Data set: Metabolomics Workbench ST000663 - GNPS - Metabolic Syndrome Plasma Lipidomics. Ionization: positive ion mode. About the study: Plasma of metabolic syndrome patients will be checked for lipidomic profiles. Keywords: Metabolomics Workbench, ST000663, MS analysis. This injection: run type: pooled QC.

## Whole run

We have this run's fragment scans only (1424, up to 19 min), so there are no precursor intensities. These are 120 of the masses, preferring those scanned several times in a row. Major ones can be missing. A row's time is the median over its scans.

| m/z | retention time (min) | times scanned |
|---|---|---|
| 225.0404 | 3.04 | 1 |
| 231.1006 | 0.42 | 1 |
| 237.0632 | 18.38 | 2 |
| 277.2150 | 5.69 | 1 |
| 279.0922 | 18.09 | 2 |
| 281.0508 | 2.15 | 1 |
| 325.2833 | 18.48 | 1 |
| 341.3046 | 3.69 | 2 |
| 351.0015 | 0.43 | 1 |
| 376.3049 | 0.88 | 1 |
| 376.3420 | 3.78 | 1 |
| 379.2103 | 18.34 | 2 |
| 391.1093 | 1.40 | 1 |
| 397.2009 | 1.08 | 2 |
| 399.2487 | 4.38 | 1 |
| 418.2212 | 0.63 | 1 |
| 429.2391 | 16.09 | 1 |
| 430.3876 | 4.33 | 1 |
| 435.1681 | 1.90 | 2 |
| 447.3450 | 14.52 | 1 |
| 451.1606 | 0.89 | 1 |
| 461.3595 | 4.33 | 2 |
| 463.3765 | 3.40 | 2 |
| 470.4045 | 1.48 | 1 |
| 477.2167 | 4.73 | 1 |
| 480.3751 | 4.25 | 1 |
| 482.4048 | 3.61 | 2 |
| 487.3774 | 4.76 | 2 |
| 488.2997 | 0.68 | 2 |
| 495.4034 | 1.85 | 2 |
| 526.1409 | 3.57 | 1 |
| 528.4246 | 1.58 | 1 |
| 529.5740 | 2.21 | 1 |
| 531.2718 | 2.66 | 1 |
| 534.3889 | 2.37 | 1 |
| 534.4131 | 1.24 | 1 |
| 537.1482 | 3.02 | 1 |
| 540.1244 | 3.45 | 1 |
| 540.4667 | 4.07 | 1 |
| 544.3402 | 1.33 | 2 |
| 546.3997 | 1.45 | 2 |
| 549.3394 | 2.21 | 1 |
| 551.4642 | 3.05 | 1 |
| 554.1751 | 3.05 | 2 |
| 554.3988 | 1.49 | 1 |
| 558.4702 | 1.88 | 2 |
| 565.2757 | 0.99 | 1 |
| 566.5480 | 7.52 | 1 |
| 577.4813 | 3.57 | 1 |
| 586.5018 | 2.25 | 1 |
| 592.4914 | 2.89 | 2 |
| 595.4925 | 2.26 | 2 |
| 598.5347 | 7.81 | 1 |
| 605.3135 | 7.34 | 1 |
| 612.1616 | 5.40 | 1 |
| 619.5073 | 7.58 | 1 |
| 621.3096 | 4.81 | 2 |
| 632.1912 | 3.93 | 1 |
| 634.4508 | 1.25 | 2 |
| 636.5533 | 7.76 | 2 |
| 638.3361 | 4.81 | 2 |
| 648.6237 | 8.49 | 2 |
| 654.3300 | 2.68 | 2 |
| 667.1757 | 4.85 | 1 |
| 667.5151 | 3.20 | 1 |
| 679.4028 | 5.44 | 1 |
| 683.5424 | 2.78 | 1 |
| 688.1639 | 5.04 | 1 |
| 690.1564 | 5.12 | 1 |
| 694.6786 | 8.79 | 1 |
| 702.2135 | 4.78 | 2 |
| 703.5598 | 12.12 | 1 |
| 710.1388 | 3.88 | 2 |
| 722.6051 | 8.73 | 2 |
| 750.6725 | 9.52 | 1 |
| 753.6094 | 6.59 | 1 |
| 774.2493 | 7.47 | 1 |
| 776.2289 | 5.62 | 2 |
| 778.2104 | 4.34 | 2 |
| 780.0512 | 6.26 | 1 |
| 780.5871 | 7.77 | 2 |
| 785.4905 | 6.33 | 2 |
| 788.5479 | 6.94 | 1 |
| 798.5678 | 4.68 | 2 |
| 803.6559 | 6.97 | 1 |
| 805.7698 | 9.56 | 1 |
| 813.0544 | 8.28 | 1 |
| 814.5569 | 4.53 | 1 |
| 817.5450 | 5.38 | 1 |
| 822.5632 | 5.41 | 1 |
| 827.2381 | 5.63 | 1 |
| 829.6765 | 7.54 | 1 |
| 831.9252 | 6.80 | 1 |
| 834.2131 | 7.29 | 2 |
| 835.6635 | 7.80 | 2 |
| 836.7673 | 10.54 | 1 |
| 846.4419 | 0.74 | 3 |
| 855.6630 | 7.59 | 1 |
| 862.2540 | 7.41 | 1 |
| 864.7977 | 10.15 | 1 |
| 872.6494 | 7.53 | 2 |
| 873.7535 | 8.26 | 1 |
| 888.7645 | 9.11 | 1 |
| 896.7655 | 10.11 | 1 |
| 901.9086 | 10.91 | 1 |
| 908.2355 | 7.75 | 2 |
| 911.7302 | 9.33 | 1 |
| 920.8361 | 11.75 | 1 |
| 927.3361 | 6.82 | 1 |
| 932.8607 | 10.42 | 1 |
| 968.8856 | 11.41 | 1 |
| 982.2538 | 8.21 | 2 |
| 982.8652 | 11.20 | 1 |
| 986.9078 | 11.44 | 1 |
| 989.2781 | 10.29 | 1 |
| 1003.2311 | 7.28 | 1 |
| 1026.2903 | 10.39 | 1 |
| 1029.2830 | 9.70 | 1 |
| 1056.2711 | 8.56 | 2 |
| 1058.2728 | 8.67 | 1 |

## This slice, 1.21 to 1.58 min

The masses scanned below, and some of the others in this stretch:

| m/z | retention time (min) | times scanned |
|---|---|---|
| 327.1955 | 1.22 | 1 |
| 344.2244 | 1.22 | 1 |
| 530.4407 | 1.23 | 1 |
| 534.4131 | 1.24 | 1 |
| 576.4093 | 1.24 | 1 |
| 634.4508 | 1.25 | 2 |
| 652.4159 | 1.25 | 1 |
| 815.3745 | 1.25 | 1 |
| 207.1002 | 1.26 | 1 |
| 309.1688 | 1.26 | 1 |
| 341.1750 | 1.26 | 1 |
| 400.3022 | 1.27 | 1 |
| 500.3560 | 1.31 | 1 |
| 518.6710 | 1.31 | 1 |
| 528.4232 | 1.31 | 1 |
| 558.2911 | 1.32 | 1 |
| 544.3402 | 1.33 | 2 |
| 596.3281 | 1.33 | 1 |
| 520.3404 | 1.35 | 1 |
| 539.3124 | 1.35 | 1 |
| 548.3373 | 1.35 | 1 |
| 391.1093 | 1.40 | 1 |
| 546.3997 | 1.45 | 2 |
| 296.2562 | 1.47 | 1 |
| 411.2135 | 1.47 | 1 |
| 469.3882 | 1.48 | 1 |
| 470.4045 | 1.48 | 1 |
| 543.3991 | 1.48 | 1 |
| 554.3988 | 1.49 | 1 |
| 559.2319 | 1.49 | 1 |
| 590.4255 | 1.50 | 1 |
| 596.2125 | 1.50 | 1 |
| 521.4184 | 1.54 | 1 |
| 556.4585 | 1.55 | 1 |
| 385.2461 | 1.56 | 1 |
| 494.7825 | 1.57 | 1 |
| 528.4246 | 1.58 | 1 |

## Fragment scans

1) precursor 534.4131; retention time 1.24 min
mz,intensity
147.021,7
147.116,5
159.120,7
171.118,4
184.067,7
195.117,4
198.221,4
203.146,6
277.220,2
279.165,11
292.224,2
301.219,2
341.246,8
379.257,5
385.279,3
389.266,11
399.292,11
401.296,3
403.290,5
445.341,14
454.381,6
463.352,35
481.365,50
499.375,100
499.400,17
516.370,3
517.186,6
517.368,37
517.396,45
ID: Composition C32H56NO5+; not identified further. (p = 0.91).
Assigned peaks:
- 499.400 = C32H53NO3+•
- 499.375 = C32H51O4+ (H2O + NH3 lost)
- 481.365 = C32H49O3+ (2 H2O + NH3 lost)
- 147.116 = C11H15+

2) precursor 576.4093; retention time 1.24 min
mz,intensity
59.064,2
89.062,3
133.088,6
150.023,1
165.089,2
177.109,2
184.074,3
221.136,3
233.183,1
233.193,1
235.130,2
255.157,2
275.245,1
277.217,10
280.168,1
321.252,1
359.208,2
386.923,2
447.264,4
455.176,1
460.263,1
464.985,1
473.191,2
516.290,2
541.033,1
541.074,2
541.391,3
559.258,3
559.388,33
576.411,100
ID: [M+NH4]+ of C30H54O9, probably Anapoe-X-114, CC(C)(C)CC(C)(C)c1ccc(OCCOCCOCCOCCOCCOCCOCCOCCO)cc1. (p = 0.70). Class: Benzene and substituted derivatives. A better scan would help confirm this.
Ranked candidates for C30H54O9 [M+NH4]+:
- 70% Anapoe-X-114, CC(C)(C)CC(C)(C)c1ccc(OCCOCCOCCOCCOCCOCCOCCOCCO)cc1
- 3% CCCCCCCCc1ccc(OCCOCCOCCOCCOCCOCCOCCOCCO)cc1
- 27% none of these
Assigned peaks:
- 576.411 = C30H58NO9+ precursor
- 559.388 = C30H55O9+ (NH3 lost)
- 359.208 = C18H31O7+
- 277.217 = C18H29O2+ from *CCOCCOc1ccc(C(C)(C)CC(C)(C)C)cc1

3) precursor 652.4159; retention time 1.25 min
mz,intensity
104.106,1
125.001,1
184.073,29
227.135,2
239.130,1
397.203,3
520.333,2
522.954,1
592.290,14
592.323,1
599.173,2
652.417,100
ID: Composition C32H63NO10P+; not identified further. (p = 0.97).
Assigned peaks:
- 652.417 = C32H63NO10P+ precursor
- 239.130 = C13H19O4+
- 184.073 = C5H15NO4P+

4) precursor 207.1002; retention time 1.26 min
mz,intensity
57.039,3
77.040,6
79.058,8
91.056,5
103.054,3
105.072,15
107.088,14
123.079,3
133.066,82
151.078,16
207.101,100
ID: Composition C12H15O3+; not identified further. A better scan would help confirm this. (p = 0.95).
Assigned peaks:
- 207.101 = C12H15O3+ precursor
- 133.066 = C9H9O+ (C3H6O2 lost)
- 77.040 = C6H5+

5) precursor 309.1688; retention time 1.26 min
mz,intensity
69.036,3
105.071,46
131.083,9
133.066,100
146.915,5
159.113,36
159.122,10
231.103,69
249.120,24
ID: Tentative composition C17H25O5+. (p = 0.74).
Assigned peaks:
- 231.103 = C14H15O3+
- 133.066 = C9H9O+
- 105.071 = C8H9+

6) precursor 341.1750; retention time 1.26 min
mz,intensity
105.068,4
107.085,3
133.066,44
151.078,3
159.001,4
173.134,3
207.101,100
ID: Ion C21H25O4+, likely [M+H]+ of C21H24O4; structure open. (p = 0.75).
Ranked candidates for C21H24O4 [M+H]+:
- 16% Bisphenol A diglycidyl ether, CC(C)(c1ccc(OCC2CO2)cc1)c1ccc(OCC2CO2)cc1
- 84% none of these
Assigned peaks:
- 207.101 = C12H15O3+
- 133.066 = C9H9O+

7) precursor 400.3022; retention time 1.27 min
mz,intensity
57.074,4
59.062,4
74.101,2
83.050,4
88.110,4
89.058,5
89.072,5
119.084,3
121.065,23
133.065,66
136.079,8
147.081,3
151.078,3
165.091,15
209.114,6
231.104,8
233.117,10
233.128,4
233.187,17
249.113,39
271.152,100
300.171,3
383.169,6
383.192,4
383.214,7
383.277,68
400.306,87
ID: Tentative composition C22H42NO5+. A better scan would help confirm this.

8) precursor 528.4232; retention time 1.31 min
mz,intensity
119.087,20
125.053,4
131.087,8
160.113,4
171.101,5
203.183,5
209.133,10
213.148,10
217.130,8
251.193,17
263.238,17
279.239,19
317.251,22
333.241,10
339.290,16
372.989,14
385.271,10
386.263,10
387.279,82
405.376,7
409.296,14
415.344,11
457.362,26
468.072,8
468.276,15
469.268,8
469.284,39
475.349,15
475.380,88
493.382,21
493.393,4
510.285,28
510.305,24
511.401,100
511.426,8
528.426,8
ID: Tentative composition C30H58NO6+.

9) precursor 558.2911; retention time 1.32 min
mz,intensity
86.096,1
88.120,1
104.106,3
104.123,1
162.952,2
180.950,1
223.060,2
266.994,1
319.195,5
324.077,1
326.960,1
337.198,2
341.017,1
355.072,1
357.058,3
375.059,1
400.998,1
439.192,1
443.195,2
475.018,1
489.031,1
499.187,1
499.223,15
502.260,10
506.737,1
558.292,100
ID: Mass differences fit C3H9N to 499.223. Fragments with one fitting formula: 104.106 C5H14NO+, 86.096 C5H12N+. Possible markers: 104.106 (choline).

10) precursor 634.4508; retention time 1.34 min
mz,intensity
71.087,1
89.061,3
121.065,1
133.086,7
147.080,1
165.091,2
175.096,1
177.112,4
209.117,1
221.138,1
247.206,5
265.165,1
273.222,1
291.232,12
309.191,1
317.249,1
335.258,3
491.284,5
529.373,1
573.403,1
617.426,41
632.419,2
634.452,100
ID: Tentatively Nonoxynol-9, CCCCCCCCCc1ccc(OCCOCCOCCOCCOCCOCCOCCOCCOCCO)cc1 (C33H60O10, [M+NH4]+). (p = 0.64).
Ranked candidates for C33H60O10 [M+NH4]+:
- 64% Nonoxynol-9, CCCCCCCCCc1ccc(OCCOCCOCCOCCOCCOCCOCCOCCOCCO)cc1
- 7% CCC(C)CCC(CC)c1ccc(OCCOCCOCCOCCOCCOCCOCCOCCOCCO)cc1
- 6% CCC(C)CC(C)(CC)c1ccc(OCCOCCOCCOCCOCCOCCOCCOCCOCCO)cc1
- 4% CCCCCCC(C)(C)c1ccc(OCCOCCOCCOCCOCCOCCOCCOCCOCCO)cc1
- 19% none of these
Assigned peaks:
- 634.452 = C33H64NO10+ precursor
- 617.426 = C33H61O10+ (NH3 lost)
- 491.284 = C24H43O10+
- 335.258 = C21H35O3+
- 291.232 = C19H31O2+
- 247.206 = C17H27O+
- 177.112 = C8H17O4+
- 165.091 = C10H13O2+
- 133.086 = C6H13O3+
- 89.061 = C4H9O2+

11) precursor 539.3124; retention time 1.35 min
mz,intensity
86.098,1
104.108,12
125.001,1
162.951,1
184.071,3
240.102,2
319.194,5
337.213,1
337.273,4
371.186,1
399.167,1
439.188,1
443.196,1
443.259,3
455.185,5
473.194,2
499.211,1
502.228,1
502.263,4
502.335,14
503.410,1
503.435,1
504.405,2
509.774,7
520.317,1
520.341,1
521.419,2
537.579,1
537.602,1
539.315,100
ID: Fragments with one fitting formula: 104.108 C5H14NO+, 86.098 C5H12N+. Possible markers: 104.108 (choline).

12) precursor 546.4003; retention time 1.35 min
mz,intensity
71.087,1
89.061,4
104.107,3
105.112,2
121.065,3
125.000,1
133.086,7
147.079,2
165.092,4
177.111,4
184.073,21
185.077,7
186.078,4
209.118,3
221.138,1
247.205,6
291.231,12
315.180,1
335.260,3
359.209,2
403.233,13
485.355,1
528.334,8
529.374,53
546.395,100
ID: Mass differences fit NH3 to 529.374. Fragments with one fitting formula: 104.107 C5H14NO+, 89.061 C4H9O2+.

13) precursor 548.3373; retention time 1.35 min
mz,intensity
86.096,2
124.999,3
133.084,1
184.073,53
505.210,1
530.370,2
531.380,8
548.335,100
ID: Tentative composition C27H51NO8P+. (p = 0.82).
Assigned peaks:
- 548.335 = C27H51NO8P+ precursor
- 184.073 = C5H15NO4P+
- 124.999 = C2H6O4P+

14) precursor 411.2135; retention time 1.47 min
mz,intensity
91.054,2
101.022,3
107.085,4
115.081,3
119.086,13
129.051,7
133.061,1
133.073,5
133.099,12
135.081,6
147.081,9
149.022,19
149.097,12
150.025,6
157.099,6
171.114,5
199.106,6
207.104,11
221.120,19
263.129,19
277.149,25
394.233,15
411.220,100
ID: Fragments with one fitting formula: 149.097 C10H13O+, 119.086 C9H11+, 91.054 C7H7+.

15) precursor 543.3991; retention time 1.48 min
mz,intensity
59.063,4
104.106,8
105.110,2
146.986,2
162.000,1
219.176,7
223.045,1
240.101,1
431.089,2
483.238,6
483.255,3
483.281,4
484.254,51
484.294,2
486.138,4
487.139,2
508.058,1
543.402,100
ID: Tentative composition C29H55N2O7+. This ion alone may not settle the call.

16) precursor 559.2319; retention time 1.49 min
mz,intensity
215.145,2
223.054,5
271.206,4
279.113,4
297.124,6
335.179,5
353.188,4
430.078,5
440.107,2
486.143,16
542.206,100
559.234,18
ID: Mass differences fit NH3 to 542.206.

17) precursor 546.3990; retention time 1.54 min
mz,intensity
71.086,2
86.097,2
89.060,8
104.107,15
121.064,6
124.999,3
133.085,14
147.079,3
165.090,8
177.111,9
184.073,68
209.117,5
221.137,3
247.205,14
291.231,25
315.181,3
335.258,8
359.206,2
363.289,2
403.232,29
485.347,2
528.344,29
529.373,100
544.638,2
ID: Mass differences fit NH3 to 529.373. Fragments with one fitting formula: 104.107 C5H14NO+, 89.060 C4H9O2+. Possible markers: 104.107 (choline).

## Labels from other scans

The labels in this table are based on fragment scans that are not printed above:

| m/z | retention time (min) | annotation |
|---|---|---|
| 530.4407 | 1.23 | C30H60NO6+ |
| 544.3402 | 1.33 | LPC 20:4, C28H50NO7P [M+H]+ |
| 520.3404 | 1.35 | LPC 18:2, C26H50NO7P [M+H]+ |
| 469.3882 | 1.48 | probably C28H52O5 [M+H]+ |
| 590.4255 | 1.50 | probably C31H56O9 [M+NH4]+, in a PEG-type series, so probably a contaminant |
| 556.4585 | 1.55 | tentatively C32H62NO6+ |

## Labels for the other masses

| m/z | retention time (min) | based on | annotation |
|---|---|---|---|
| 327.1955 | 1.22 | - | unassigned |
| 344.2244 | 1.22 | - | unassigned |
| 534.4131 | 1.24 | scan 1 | C32H56NO5+ |
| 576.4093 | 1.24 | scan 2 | likely Anapoe-X-114, C30H54O9 [M+NH4]+, usually a lab contaminant |
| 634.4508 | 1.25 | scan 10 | tentatively Nonoxynol-9, C33H60O10 [M+NH4]+, usually a lab contaminant |
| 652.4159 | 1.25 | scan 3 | C32H63NO10P+ |
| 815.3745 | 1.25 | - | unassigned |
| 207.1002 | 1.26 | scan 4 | probably C12H15O3+ |
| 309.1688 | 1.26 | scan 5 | tentatively C17H25O5+ |
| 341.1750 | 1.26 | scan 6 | probably C21H24O4 [M+H]+ |
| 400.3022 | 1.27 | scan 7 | tentatively C22H42NO5+ |
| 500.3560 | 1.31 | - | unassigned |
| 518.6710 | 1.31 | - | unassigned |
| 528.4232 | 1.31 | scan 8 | tentatively C30H58NO6+ |
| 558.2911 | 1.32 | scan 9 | unassigned |
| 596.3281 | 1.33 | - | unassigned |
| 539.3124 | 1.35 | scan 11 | unassigned |
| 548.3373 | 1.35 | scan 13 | tentatively C27H51NO8P+ |
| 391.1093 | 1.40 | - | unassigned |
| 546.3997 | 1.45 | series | likely a PEG-type polymer or detergent, one of a series with steps of C2H4O |
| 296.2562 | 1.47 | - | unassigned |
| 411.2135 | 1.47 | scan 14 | unassigned |
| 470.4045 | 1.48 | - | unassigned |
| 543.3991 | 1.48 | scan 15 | tentatively C29H55N2O7+ |
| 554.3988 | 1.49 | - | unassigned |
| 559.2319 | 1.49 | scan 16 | unassigned |
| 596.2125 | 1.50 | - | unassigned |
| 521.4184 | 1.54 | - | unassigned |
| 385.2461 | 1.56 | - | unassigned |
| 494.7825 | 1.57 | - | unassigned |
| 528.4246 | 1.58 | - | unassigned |